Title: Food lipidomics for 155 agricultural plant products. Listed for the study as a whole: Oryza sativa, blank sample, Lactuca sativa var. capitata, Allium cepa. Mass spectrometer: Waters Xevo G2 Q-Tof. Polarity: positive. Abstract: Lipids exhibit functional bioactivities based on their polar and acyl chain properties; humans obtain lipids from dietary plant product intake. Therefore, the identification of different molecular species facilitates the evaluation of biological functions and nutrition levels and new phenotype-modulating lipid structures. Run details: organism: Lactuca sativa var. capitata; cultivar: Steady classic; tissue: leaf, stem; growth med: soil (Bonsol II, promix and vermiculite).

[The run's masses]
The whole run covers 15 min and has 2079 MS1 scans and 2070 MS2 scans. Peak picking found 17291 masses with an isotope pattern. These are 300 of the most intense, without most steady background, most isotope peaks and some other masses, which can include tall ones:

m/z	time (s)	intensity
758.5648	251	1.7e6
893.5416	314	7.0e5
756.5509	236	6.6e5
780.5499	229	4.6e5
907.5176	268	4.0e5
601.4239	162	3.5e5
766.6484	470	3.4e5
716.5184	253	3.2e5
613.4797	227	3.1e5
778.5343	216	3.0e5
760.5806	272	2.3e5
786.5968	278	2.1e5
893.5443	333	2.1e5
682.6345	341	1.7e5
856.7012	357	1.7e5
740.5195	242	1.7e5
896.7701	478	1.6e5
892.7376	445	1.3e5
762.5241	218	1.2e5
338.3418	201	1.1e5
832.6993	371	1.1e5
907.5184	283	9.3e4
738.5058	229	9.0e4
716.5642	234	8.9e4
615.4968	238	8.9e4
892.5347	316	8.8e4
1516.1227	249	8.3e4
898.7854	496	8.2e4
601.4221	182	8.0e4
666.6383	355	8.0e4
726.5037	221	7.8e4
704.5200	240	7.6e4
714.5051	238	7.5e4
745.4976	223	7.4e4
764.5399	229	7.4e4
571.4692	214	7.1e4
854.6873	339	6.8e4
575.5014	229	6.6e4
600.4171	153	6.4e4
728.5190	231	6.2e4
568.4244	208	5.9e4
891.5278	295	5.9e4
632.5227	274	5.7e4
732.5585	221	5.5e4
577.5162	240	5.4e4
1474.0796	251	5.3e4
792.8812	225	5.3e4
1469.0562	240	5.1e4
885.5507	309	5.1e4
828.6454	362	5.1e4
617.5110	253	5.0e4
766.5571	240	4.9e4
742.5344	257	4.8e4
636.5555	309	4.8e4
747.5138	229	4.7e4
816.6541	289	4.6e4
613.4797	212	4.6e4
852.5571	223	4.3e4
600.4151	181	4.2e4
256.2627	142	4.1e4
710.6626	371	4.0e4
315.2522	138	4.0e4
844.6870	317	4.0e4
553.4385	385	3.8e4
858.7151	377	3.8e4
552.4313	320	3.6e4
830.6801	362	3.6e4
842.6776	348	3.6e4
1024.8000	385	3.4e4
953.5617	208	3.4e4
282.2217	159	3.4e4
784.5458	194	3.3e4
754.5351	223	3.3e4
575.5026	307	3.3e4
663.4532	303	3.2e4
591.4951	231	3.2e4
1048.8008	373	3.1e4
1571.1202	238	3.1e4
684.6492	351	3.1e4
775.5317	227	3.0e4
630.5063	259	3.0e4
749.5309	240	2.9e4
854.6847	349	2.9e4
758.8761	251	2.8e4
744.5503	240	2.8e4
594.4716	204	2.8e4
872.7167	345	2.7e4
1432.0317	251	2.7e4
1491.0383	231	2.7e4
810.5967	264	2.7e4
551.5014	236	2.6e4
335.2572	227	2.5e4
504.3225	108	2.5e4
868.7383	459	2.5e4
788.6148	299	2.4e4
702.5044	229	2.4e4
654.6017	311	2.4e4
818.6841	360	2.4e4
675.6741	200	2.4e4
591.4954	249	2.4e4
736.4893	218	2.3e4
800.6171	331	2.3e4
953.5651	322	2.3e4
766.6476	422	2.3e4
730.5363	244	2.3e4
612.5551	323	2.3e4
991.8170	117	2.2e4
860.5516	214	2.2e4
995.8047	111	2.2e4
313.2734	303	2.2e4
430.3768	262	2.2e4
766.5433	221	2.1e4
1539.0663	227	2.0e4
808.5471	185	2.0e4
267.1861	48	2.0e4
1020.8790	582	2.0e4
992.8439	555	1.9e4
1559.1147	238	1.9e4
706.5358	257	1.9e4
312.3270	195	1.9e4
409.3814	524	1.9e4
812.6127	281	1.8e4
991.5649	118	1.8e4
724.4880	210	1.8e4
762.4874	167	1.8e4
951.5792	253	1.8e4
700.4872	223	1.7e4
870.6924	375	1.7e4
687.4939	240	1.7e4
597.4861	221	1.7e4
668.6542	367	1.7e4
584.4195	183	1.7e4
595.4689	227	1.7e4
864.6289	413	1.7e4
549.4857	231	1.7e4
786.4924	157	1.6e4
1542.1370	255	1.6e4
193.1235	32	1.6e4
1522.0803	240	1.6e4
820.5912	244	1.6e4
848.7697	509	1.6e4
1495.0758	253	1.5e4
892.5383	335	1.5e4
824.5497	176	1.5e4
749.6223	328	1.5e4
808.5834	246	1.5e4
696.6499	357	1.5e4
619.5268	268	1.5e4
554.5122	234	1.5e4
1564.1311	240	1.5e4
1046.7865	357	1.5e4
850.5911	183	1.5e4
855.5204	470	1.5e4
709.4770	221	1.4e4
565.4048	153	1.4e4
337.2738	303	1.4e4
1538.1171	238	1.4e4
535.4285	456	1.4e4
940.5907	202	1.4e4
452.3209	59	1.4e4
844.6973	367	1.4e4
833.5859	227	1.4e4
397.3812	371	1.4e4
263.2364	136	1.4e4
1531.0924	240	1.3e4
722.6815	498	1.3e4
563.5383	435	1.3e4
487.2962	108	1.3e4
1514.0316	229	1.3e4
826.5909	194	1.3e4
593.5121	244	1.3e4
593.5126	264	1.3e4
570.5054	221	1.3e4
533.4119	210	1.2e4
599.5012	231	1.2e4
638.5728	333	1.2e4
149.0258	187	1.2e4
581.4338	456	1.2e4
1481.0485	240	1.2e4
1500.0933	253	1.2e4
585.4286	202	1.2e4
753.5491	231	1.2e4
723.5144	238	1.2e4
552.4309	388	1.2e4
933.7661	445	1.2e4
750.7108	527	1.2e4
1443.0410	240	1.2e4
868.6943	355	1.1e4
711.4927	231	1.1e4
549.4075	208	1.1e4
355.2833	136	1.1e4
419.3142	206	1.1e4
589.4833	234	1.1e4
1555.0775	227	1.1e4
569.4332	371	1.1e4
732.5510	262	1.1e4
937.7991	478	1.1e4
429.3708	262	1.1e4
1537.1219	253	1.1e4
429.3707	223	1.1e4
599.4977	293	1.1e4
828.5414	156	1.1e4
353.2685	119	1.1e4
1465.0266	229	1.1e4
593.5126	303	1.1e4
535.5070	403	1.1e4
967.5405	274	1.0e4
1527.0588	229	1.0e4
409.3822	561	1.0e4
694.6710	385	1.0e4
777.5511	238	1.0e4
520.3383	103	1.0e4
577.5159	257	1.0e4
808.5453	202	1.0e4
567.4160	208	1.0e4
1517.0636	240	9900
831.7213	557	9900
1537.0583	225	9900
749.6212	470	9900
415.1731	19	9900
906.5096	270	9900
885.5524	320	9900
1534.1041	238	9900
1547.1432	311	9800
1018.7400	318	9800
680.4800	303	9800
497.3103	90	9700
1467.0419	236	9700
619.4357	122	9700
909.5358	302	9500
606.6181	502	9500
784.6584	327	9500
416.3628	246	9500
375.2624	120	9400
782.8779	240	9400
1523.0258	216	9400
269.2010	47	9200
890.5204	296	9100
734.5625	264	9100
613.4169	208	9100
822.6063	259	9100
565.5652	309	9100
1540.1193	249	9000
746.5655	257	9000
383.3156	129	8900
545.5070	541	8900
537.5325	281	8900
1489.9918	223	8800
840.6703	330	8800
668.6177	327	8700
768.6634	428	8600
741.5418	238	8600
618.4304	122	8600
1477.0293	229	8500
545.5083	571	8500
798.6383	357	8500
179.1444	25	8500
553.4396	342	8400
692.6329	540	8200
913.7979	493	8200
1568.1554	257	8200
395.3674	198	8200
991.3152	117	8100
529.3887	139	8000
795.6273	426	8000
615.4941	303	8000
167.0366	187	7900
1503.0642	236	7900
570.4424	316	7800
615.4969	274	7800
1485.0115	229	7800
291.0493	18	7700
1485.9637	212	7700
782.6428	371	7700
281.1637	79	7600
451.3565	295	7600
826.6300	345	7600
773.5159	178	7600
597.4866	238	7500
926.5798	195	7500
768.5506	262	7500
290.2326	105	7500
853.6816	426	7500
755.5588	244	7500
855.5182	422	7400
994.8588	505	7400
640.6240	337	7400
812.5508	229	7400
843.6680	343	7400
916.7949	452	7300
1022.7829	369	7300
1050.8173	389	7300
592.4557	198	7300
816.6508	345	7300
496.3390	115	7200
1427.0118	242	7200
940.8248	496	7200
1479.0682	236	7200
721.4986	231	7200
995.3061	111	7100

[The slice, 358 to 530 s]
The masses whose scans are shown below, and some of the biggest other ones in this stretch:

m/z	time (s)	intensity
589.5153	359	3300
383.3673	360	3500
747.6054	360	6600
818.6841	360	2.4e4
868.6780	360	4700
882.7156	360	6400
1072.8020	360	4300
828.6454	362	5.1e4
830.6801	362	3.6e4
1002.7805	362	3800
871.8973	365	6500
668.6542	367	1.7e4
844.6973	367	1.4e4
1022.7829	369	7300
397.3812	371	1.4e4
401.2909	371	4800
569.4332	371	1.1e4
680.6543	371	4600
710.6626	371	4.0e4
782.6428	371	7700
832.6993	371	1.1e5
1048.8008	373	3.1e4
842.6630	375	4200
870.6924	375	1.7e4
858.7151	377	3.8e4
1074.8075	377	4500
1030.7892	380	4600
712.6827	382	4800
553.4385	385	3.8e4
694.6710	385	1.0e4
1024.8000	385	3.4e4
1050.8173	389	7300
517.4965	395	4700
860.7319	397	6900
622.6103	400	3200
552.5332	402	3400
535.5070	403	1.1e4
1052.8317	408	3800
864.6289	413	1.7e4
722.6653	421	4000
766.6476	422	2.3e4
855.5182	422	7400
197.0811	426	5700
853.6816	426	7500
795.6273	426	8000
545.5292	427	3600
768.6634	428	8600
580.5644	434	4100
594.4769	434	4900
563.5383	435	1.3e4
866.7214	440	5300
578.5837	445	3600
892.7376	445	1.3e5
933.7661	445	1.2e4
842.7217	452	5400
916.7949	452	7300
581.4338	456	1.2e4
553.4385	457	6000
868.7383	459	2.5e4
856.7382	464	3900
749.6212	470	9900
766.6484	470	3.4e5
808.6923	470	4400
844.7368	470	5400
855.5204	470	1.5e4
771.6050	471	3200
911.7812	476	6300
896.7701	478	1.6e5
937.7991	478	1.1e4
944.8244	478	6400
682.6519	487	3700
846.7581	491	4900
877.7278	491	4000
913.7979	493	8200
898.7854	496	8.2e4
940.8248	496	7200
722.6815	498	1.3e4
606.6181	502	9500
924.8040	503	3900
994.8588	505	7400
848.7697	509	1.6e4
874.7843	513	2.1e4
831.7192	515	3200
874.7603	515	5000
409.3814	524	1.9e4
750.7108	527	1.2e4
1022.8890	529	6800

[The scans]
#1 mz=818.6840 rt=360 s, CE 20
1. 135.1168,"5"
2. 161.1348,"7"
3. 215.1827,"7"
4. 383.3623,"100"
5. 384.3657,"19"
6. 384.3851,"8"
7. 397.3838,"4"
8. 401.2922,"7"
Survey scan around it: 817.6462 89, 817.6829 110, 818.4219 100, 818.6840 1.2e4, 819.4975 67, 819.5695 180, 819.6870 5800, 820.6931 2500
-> The ion is C50H92NO7+. A better scan would help confirm this. Much of the strong signal is not assigned to this ion.

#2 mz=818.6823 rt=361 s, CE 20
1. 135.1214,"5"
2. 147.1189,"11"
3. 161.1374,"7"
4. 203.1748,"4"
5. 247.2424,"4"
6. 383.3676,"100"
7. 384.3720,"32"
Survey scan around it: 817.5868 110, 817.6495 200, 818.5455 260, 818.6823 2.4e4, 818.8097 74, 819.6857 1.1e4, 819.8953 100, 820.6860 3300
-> Likely CCCCCCCCCCCCCCCC(=O)OCC1OC(OC2CCC3(C)C(=CCC4C3CCC3(C)C(C(C)CCC(C)C(C)C)CCC43)C2)C(O)C(O)C1O or a close isomer (C50H88O7, [M+NH4]+). Likely class: Steroids and steroid derivatives. A better scan would help confirm this.
Chance of each structure for C50H88O7 [M+NH4]+: CCCCCCCCCCCCCCCC(=O)OCC1OC(OC2CCC3(C)C(=CCC4C3CCC3(C)C(C(C)CCC(C)C(C)C)CCC43)C2)C(O)C(O)C1O: 0.47; none of these: 0.53

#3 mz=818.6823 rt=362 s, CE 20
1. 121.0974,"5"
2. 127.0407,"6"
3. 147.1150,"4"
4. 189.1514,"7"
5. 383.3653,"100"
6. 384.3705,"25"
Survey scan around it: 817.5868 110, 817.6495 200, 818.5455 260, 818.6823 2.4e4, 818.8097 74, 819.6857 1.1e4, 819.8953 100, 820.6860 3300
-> Formula C50H88O7, ion [M+NH4]+. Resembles Glucopyranoside, (3beta,24R)-ergost-5-en-3-yl, 6-hexadecanoate (CCCCCCCCCCCCCCCC(=O)OCC1OC(OC2CCC3(C)C(=CCC4C3CCC3(C)C(C(C)CCC(C)C(C)C)CCC43)C2)C(O)C(O)C1O) but not peak for peak; possibly an isomer. Branching and double-bond position are not determined by this spectrum. Belongs to Lipids and lipid-like molecules > Steroids and steroid derivatives.

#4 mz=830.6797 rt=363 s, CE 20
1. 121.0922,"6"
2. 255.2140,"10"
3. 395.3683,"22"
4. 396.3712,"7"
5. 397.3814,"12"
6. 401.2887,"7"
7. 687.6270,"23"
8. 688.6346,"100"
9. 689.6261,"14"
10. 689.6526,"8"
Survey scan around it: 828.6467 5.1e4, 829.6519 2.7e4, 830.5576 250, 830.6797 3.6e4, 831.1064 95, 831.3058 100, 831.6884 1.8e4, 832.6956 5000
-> [M+NH4]+ of C51H88O7; a weak lead is 16:0-Glc-Stigmasterol, CCCCCCCCCCCCCCCC(=O)OCC1OC(OC2CCC3(C)C(=CCC4C3CCC3(C)C(C(C)C=CC(CC)C(C)C)CCC43)C2)C(O)C(O)C1O or something close to it. Likely class: Steroids and steroid derivatives. A better scan would help confirm this.

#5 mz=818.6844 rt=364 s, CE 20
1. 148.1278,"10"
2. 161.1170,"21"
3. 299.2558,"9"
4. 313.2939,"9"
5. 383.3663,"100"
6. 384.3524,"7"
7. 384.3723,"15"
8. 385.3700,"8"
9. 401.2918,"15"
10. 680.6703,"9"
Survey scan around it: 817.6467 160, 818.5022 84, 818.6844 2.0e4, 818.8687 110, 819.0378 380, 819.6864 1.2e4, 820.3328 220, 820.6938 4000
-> Fragments: 680.6703 C47H86NO+, 401.2918 C22H41O6+, 383.3663 C28H47+, 161.1170 C8H17O3+. [M+NH4]+ of C50H88O7; a weak lead is CCCCCCCCCCCCCCCC(=O)OCC1OC(OC2CCC3(C)C(=CCC4C3CCC3(C)C(C(C)CCC(C)C(C)C)CCC43)C2)C(O)C(O)C1O or something close to it. Likely class: Steroids and steroid derivatives.

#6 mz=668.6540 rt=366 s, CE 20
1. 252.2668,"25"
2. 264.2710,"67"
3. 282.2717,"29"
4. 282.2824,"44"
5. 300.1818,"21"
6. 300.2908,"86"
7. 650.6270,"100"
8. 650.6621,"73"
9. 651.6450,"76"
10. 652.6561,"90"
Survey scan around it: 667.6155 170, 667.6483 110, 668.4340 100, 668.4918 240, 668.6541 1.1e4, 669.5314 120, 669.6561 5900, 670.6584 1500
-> The ion is C42H86NO4+.

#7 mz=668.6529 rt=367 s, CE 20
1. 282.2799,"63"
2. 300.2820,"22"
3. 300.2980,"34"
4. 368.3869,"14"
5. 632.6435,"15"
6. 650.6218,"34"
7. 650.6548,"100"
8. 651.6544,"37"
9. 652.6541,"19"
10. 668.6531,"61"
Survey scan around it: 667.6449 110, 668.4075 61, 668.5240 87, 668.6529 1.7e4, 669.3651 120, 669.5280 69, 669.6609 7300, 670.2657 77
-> The ion is C42H86NO4+. Likely class: Sphingolipids. A better scan would help confirm this.

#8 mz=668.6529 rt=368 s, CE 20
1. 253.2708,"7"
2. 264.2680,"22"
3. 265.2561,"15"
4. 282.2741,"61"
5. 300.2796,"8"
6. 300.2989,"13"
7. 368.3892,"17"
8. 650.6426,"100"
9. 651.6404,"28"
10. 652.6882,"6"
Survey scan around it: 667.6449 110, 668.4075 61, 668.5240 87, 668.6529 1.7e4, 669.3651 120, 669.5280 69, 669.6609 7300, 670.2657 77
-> Assigned product ions: 650.6426 C42H84NO3+, 368.3892 C24H50NO+, 264.2680 C18H34N+. Tentatively the lipid Cer 42:0;O3 (C42H85NO4, [M+H]+).

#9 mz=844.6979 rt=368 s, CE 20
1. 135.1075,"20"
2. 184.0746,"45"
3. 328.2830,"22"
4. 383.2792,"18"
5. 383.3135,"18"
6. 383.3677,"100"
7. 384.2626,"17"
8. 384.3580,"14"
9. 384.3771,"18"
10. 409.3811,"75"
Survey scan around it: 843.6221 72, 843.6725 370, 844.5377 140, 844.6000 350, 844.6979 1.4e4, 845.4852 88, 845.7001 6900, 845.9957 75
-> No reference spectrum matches. No formula scored well.

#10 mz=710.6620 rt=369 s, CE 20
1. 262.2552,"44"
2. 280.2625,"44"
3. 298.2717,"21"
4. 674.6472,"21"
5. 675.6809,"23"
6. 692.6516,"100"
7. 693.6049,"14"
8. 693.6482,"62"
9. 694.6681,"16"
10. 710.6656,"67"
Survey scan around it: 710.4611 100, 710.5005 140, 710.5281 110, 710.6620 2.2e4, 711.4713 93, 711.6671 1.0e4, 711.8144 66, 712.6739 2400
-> Ion formula probably C44H88NO5+. A better scan would help confirm this.

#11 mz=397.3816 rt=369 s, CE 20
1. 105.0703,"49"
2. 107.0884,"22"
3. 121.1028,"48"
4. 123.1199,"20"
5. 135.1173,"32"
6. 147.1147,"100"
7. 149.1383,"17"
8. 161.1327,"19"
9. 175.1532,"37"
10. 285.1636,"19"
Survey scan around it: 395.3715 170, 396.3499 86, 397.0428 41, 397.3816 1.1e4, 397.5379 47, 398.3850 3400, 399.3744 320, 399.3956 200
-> Assigned product ions: 135.1173 C10H15+, 105.0703 C8H9+. Ion formula probably C29H49+. Much of the strong signal is not assigned to this ion.

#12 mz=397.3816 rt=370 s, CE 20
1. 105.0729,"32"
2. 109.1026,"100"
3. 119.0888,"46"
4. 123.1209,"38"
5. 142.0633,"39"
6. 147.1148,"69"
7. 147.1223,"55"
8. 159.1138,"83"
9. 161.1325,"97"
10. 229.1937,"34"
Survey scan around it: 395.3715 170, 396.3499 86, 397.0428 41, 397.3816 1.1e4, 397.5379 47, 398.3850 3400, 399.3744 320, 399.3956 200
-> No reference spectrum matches. No formula scored well. Small ions: 161.1325 C12H17+.

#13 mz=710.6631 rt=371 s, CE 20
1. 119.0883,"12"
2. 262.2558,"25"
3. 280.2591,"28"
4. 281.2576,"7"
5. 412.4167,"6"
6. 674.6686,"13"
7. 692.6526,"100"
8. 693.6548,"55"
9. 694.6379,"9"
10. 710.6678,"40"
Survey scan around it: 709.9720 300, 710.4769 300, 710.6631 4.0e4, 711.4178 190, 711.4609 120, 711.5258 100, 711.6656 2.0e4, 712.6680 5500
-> Ion formula probably C44H88NO5+. A better scan would help confirm this.

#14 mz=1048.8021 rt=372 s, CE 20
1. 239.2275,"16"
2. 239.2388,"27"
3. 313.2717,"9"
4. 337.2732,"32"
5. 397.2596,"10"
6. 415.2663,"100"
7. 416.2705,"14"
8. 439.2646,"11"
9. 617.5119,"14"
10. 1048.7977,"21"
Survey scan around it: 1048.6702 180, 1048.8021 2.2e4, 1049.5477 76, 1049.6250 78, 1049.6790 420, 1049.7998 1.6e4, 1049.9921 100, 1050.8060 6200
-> Ion formula probably C61H110NO12+. A better scan would help confirm this.

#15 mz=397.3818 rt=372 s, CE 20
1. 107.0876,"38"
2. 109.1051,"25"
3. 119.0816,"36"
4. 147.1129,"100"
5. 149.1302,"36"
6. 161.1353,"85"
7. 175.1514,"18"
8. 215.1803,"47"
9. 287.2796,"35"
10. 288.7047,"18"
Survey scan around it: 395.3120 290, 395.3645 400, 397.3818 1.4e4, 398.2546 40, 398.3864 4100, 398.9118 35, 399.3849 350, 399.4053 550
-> Ion formula probably C29H49+. May be an in-source fragment. Much of the strong signal is not assigned to this ion.

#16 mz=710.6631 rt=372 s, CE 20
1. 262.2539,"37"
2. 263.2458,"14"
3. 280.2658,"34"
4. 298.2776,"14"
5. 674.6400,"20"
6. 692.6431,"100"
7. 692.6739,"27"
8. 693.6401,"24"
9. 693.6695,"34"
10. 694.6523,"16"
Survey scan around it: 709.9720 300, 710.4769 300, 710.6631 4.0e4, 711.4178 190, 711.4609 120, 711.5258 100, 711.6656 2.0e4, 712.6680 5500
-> The ion is C44H88NO5+. A better scan would help confirm this.

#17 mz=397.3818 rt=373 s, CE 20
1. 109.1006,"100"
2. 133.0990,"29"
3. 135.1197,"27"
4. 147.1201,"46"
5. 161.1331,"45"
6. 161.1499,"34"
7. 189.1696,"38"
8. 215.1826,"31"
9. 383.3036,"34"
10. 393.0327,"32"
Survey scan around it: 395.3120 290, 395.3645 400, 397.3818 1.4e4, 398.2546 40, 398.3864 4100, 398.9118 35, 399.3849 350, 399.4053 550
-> The ion is C29H49+. May be an in-source fragment. Much of the strong signal is not assigned to this ion.

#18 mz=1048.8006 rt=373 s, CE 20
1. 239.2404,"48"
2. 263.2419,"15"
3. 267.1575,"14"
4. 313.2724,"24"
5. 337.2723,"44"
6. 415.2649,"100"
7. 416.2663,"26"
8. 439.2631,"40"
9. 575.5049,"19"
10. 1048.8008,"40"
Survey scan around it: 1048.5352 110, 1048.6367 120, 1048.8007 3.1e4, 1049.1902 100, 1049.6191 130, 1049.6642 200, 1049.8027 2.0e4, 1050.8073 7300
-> Assigned product ions: 439.2631 C31H35O2+, 415.2649 C29H35O2+, 337.2723 C21H37O3+, 313.2724 C19H37O3+. C61H110NO12+; most likely C61H106O12 as [M+NH4]+. No structure assigned. Likely class: Organooxygen compounds.
Chance of each structure for C61H106O12 [M+NH4]+: CCCCCC=CCC=CCCCCCCCC(=O)OCC(COC1OC(C(=O)O)C(O)C(O)C1OC(=O)CCCCCCCC=CCC=CCCCCC)OC(=O)CCCCCCCCCCCCCCC: 0.14; CCCCCC=CCC=CCCCCCCCC(=O)OCC(COC1OC(C(=O)O)C(O)C(O)C1OC(=O)CCCCCCCCCCCCCCC)OC(=O)CCCCCCCC=CCC=CCCCCC: 0.06; none of these: 0.80

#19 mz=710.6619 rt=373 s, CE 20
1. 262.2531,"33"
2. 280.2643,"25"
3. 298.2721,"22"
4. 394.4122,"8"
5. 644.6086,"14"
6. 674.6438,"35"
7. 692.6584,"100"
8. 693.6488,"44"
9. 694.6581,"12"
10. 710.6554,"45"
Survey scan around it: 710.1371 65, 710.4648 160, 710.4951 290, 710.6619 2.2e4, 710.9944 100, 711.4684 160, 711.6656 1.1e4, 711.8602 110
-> Assigned product ions: 692.6584 C44H86NO4+, 674.6438 C44H84NO3+. C44H88NO5+; most likely C44H87NO5 as [M+H]+. No structure assigned. Likely class: Sphingolipids.

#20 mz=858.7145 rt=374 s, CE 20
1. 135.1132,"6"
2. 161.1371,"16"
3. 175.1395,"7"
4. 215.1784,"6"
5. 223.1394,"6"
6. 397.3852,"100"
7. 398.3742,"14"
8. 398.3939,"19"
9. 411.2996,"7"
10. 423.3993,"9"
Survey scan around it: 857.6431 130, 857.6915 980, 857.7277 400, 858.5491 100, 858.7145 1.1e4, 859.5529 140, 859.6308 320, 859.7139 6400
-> Fragment formulas: 423.3993 C31H51+, 397.3852 C29H49+, 215.1784 C16H23+. C53H96NO7+; most likely C53H92O7 as [M+NH4]+. No structure assigned. Likely class: Steroids and steroid derivatives.
Chance of each structure for C53H92O7 [M+NH4]+: Sitoindoside II, CCCCCCCCC=CCCCCCCCC(=O)OCC1OC(OC2CCC3(C)C(=CCC4C3CCC3(C)C(C(C)CCC(CC)C(C)C)CCC43)C2)C(O)C(O)C1O: 0.22; CCCCCCCCCCCCCCCCCCC(=O)OCC1OC(OC2CCC3(C)C(=CCC4C3CCC3(C)C(C(C)C=CC(C)C(C)C)CCC43)C2)C(O)C(O)C1O: 0.06; CCCCCCCCCC=CCCCCCCCC(=O)OCC1OC(OC2CCC3(C)C(=CCC4C3CCC3(C)C(C(C)CCC(C)C(C)C)CCC43)C2)C(O)C(O)C1O: 0.06; C=C(C)C(CC)CCC(C)C1CCC2C3CC=C4CC(OC5OC(COC(=O)CCCCCCCCCCCCCCCCC)C(O)C(O)C5O)CCC4(C)C3CCC12C: 0.03; none of these: 0.63

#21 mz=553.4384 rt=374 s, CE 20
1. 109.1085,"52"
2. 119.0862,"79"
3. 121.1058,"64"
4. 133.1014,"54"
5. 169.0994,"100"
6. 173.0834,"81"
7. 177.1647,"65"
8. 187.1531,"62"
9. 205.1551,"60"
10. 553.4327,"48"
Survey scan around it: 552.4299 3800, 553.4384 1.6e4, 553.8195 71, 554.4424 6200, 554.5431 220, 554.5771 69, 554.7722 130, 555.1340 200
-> Ion formula probably C40H57O+. A better scan would help confirm this. Much of the strong signal is not assigned to this ion.

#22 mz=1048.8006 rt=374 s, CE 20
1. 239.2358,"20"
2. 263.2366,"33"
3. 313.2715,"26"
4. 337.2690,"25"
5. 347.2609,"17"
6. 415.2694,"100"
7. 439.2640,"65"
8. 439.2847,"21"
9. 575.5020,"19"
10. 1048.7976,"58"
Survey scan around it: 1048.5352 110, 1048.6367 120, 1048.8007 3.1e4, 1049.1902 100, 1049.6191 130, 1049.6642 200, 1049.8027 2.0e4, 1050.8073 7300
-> Peaks explained: 439.2847 C28H39O4+, 439.2640 C31H35O2+, 415.2694 C22H39O7+, 263.2366 C18H31O+. C61H110NO12+; most likely C61H106O12 as [M+NH4]+. No structure assigned.
Chance of each structure for C61H106O12 [M+NH4]+: CCCCCC=CCC=CCCCCCCCC(=O)OCC(COC1OC(C(=O)O)C(O)C(O)C1OC(=O)CCCCCCCC=CCC=CCCCCC)OC(=O)CCCCCCCCCCCCCCC: 0.14; CCCCCC=CCC=CCCCCCCCC(=O)OCC(COC1OC(C(=O)O)C(O)C(O)C1OC(=O)CCCCCCCCCCCCCCC)OC(=O)CCCCCCCC=CCC=CCCCCC: 0.06; none of these: 0.80

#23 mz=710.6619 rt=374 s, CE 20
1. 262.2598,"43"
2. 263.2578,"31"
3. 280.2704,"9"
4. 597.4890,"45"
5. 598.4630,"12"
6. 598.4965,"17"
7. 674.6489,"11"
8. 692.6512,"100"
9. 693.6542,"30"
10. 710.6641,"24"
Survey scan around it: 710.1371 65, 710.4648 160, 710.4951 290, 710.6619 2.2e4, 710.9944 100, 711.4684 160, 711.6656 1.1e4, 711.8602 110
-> Ion formula probably C44H88NO5+. A better scan would help confirm this. Much of the strong signal is not assigned to this ion.

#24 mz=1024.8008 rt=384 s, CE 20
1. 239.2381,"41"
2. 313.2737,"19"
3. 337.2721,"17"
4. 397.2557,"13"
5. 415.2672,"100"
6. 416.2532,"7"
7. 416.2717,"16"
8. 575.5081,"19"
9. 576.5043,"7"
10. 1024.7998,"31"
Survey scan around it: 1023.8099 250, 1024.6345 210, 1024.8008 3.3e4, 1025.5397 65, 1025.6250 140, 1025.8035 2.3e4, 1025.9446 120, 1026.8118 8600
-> Peaks explained: 415.2672 C22H39O7+, 337.2721 C21H37O3+, 313.2737 C19H37O3+, 239.2381 C16H31O+. C59H110NO12+; most likely C59H106O12 as [M+NH4]+. No structure assigned. Likely class: Organooxygen compounds.
Chance of each structure for C59H106O12 [M+NH4]+: CCCCCC=CCC=CCCCCCCCC(=O)OCC(COC1OC(C(=O)O)C(O)C(O)C1OC(=O)CCCCCCCCCCCCCCC)OC(=O)CCCCCCCCCCCCCCC: 0.50; CCCCCC=CCC=CCCCCCCCC(=O)OC(COC(=O)CCCCCCCCCCCCCCC)COC1OC(C(=O)O)C(O)C(O)C1OC(=O)CCCCCCCCCCCCCCC (in silico): 0.03; none of these: 0.47

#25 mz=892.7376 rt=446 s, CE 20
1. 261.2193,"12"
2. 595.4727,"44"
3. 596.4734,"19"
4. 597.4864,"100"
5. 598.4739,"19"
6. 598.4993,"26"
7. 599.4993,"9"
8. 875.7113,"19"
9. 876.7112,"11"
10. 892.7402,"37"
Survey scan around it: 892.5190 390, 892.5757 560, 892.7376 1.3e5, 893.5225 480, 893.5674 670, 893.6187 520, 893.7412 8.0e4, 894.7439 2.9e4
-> Fragments: 597.4864 C39H65O4+, 595.4727 C39H63O4+. [M+NH4]+ of TG 54:8, C57H94O6 (rule-based lipid annotation).

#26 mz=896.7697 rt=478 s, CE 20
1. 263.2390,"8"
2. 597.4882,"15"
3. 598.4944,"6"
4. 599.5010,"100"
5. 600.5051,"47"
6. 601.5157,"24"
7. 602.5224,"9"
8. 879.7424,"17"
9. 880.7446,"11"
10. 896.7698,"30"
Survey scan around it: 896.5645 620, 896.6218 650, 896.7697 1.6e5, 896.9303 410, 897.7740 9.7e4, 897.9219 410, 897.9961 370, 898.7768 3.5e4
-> Assigned ions: 879.7424 C57H99O6+, 601.5157 C39H69O4+, 599.5010 C39H67O4+. [M+NH4]+ of TG 54:6, C57H98O6 (rule-based lipid annotation).

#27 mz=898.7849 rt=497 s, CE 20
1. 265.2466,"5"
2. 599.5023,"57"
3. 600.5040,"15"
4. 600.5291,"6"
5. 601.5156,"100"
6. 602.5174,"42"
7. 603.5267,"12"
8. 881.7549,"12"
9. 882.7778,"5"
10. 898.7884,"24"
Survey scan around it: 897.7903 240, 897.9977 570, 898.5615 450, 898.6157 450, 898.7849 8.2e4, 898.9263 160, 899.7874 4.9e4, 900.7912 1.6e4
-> Fragments: 601.5156 C39H69O4+, 599.5023 C39H67O4+. The ion is C57H104NO6+. Likely class: Glycerolipids.

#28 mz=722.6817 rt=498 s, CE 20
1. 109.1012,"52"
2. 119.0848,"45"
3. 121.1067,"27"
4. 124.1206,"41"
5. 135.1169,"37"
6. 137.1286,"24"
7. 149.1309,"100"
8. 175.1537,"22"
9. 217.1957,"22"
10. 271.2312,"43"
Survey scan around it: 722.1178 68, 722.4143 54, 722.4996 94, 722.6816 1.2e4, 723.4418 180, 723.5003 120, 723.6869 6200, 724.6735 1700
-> Assigned product ions: 135.1169 C10H15+, 119.0848 C9H11+, 109.1012 C8H13+. Ion formula probably C49H88NO2+. Much of the strong signal is not assigned to this ion.

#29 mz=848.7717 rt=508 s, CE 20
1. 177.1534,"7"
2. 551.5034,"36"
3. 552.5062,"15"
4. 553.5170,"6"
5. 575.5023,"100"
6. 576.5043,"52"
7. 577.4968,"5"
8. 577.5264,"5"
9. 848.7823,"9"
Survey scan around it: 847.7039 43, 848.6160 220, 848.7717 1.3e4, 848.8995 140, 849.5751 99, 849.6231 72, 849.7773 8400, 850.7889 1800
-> Peaks explained: 575.5023 C37H67O4+, 553.5170 C35H69O4+, 551.5034 C35H67O4+. Lipid: TG 50:2 (C53H98O6, [M+NH4]+). Only the total of carbons and double bonds is known.

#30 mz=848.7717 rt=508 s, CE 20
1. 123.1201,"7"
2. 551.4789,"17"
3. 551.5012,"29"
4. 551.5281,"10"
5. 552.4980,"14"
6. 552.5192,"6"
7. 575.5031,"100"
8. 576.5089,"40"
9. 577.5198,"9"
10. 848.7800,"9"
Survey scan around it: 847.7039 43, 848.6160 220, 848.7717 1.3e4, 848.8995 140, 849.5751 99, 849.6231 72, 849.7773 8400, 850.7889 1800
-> Fragments: 577.5198 C37H69O4+, 575.5031 C37H67O4+, 552.4980 C34H66NO4+, 551.5012 C35H67O4+. Lipid: TG 50:2 (C53H98O6, [M+NH4]+).

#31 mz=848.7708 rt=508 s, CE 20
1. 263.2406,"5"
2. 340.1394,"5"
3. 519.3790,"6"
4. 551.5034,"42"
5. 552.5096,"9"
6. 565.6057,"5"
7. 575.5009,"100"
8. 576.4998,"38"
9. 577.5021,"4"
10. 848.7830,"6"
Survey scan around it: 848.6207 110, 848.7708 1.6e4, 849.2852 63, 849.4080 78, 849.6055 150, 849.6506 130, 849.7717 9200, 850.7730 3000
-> Peaks explained: 576.4998 C36H66NO4+, 575.5009 C37H67O4+, 551.5034 C35H67O4+. The ion is C53H102NO6+. Likely class: Glycerolipids.

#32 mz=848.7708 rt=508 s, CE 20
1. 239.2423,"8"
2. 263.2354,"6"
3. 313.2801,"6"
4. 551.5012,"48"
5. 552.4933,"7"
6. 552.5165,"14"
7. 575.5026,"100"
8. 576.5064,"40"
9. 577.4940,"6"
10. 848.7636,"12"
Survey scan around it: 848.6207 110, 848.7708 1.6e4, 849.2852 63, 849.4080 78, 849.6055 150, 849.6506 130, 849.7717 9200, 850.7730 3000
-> Fragments: 575.5026 C37H67O4+, 551.5012 C35H67O4+, 263.2354 C18H31O+. [M+NH4]+ of TG 50:2, C53H98O6 (rule-based lipid annotation).

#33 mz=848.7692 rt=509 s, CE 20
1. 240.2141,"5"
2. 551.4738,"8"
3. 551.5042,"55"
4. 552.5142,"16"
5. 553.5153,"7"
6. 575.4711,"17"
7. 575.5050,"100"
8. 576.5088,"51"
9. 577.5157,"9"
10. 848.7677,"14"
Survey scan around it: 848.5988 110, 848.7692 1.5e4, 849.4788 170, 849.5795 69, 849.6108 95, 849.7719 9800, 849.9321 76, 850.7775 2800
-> Peaks explained: 575.5050 C37H67O4+, 551.5042 C35H67O4+. [M+NH4]+ of TG 50:2, C53H98O6 (rule-based lipid annotation).

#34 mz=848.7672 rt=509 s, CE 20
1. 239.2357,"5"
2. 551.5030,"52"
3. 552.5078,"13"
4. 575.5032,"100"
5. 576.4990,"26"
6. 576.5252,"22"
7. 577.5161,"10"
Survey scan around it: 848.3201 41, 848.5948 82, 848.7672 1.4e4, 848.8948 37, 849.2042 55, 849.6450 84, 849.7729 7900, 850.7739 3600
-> Fragments: 577.5161 C37H69O4+, 576.4990 C36H66NO4+, 575.5032 C37H67O4+, 551.5030 C35H67O4+. The ion is C53H102NO6+. Likely class: Glycerolipids.

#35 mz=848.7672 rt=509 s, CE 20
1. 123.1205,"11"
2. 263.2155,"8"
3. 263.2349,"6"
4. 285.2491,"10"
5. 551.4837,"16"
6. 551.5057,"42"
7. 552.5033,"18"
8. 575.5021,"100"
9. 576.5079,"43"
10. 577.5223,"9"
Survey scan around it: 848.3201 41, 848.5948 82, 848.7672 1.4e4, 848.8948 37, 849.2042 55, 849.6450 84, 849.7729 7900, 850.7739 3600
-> Assigned product ions: 577.5223 C37H69O4+, 575.5021 C37H67O4+, 551.5057 C35H67O4+. [M+NH4]+ of TG 50:2, C53H98O6 (rule-based lipid annotation).

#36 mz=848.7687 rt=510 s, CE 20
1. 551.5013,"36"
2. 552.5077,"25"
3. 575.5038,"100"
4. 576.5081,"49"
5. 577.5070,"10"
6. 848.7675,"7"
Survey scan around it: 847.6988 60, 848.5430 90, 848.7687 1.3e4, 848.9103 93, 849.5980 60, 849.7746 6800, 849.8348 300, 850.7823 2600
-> Fragments: 575.5038 C37H67O4+, 551.5013 C35H67O4+. [M+NH4]+ of TG 50:2, C53H98O6 (rule-based lipid annotation).

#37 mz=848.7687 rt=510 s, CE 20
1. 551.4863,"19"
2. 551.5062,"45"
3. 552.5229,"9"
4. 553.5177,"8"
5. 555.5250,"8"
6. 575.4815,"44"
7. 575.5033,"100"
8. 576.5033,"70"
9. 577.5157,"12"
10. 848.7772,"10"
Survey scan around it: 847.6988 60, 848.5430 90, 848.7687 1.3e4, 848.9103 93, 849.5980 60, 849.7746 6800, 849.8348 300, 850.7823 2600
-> Assigned ions: 575.5033 C37H67O4+, 551.5062 C35H67O4+. [M+NH4]+ of TG 50:2, C53H98O6 (rule-based lipid annotation).

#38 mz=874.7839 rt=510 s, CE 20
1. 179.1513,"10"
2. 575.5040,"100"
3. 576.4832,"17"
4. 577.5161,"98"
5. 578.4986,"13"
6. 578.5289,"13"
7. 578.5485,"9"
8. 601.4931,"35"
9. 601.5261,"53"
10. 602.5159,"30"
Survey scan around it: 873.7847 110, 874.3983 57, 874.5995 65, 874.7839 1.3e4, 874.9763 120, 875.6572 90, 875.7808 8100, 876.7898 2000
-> Assigned ions: 602.5159 C38H68NO4+, 577.5161 C37H69O4+, 575.5040 C37H67O4+. The ion is C55H104NO6+. Likely class: Glycerolipids.

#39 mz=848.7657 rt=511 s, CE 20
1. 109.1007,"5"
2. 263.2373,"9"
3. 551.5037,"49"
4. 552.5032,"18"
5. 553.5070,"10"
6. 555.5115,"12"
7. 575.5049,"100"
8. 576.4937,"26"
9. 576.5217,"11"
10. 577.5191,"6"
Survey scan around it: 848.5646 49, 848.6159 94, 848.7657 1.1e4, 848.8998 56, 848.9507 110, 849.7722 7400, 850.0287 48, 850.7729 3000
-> Fragments: 576.5217 C33H70NO6+, 575.5049 C37H67O4+, 551.5037 C35H67O4+. Level 3: TG 50:2 | C53H98O6 | [M+NH4]+.

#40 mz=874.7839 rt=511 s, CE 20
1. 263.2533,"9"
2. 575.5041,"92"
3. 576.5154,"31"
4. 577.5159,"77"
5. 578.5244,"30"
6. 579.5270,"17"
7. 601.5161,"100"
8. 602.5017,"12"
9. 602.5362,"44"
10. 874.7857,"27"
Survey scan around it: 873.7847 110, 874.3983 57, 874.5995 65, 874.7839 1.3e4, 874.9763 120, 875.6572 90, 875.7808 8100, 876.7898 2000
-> Assigned product ions: 601.5161 C39H69O4+, 577.5159 C37H69O4+, 575.5041 C37H67O4+. The ion is C55H104NO6+. Likely class: Glycerolipids.

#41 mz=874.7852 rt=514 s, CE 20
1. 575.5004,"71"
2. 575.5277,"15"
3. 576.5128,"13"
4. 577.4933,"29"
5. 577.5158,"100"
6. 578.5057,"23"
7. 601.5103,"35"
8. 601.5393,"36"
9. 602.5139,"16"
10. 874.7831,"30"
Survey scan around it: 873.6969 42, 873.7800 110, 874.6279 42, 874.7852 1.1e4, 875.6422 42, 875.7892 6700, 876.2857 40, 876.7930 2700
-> Assigned ions: 577.5158 C37H69O4+, 575.5004 C37H67O4+. The ion is C55H104NO6+. Likely class: Glycerolipids.

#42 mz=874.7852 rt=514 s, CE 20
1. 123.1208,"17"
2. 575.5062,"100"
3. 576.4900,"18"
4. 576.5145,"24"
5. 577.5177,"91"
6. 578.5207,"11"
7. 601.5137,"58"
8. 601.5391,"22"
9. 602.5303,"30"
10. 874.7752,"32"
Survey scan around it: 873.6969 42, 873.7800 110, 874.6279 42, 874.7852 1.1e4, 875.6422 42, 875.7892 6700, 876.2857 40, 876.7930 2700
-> Assigned product ions: 577.5177 C37H69O4+, 575.5062 C37H67O4+. [M+NH4]+ of TG 52:3, C55H100O6 (rule-based lipid annotation).

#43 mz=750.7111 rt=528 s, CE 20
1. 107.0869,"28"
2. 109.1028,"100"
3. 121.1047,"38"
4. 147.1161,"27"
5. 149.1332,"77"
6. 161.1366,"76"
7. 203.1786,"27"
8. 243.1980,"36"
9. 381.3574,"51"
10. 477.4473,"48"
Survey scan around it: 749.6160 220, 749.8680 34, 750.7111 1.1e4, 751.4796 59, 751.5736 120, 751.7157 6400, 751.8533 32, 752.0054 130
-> Assigned ions: 477.4473 C35H57+, 149.1332 C11H17+. Ion formula probably C51H92NO2+.

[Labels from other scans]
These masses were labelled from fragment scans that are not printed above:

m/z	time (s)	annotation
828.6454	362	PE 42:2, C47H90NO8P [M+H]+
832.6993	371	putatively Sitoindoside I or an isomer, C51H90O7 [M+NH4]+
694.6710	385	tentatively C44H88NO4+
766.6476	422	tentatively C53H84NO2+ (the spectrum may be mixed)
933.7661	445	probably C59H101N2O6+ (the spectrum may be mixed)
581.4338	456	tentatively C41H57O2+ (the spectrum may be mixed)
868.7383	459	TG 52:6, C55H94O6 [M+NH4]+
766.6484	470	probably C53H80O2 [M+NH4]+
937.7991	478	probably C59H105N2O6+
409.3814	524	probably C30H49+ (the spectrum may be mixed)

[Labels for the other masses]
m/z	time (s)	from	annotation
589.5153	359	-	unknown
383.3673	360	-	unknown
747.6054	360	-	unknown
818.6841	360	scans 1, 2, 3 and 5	likely CCCCCCCCCCCCCCCC(=O)OCC1OC(OC2CCC3(C)C(=CCC4C3CCC3(C)C(C(C)CCC(C)C(C)C)CCC43)C2)C(O)C(O)C1O or an isomer, C50H88O7 [M+NH4]+
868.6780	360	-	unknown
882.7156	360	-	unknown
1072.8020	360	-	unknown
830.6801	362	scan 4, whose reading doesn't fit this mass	unknown
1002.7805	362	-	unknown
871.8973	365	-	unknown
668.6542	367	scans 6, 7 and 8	tentatively Cer 42:0;O3, C42H85NO4 [M+H]+
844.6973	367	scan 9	unknown
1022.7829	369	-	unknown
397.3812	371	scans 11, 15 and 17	tentatively C29H49+ (the spectrum may be mixed)
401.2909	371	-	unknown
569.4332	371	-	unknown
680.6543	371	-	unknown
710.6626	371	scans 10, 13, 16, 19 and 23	probably C44H87NO5 [M+H]+
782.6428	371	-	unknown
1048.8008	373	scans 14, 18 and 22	probably C61H106O12 [M+NH4]+
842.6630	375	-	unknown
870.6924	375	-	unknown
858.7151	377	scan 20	probably C53H92O7 [M+NH4]+
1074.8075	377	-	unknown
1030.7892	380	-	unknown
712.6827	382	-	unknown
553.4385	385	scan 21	tentatively C40H57O+ (the spectrum may be mixed)
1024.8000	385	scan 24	probably C59H106O12 [M+NH4]+
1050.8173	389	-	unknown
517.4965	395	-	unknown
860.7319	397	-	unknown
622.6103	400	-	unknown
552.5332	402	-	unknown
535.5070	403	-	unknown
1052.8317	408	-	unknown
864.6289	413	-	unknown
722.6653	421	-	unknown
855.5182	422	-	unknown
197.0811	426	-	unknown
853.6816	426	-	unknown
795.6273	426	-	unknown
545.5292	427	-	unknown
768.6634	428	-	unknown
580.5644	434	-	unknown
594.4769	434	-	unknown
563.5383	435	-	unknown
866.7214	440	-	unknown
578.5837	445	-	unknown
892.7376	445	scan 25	TG 54:8, C57H94O6 [M+NH4]+
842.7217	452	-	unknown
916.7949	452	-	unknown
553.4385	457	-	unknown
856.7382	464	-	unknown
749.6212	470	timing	probably [M+H]+ of the molecule that gives 766.6484 (C53H80O2)
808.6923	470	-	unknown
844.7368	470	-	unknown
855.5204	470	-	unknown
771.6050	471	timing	probably [M+Na]+ of the molecule that gives 766.6484 (C53H80O2)
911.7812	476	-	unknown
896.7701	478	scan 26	TG 54:6, C57H98O6 [M+NH4]+
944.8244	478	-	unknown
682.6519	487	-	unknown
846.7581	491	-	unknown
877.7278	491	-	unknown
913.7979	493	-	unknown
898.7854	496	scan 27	C57H104NO6+
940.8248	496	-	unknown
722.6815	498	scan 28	tentatively C49H88NO2+ (the spectrum may be mixed)
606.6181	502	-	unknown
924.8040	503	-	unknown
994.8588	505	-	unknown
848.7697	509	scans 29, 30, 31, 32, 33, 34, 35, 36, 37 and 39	TG 50:2, C53H98O6 [M+NH4]+
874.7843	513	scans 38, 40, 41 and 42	TG 52:3, C55H100O6 [M+NH4]+
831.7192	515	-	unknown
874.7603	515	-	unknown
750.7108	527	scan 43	tentatively C51H92NO2+
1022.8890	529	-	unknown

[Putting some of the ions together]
- At 470 s, 3 masses probably come from one molecule, C53H80O2: 766.6484 [M+NH4]+, 749.6212 [M+H]+ and 771.6050 [M+Na]+.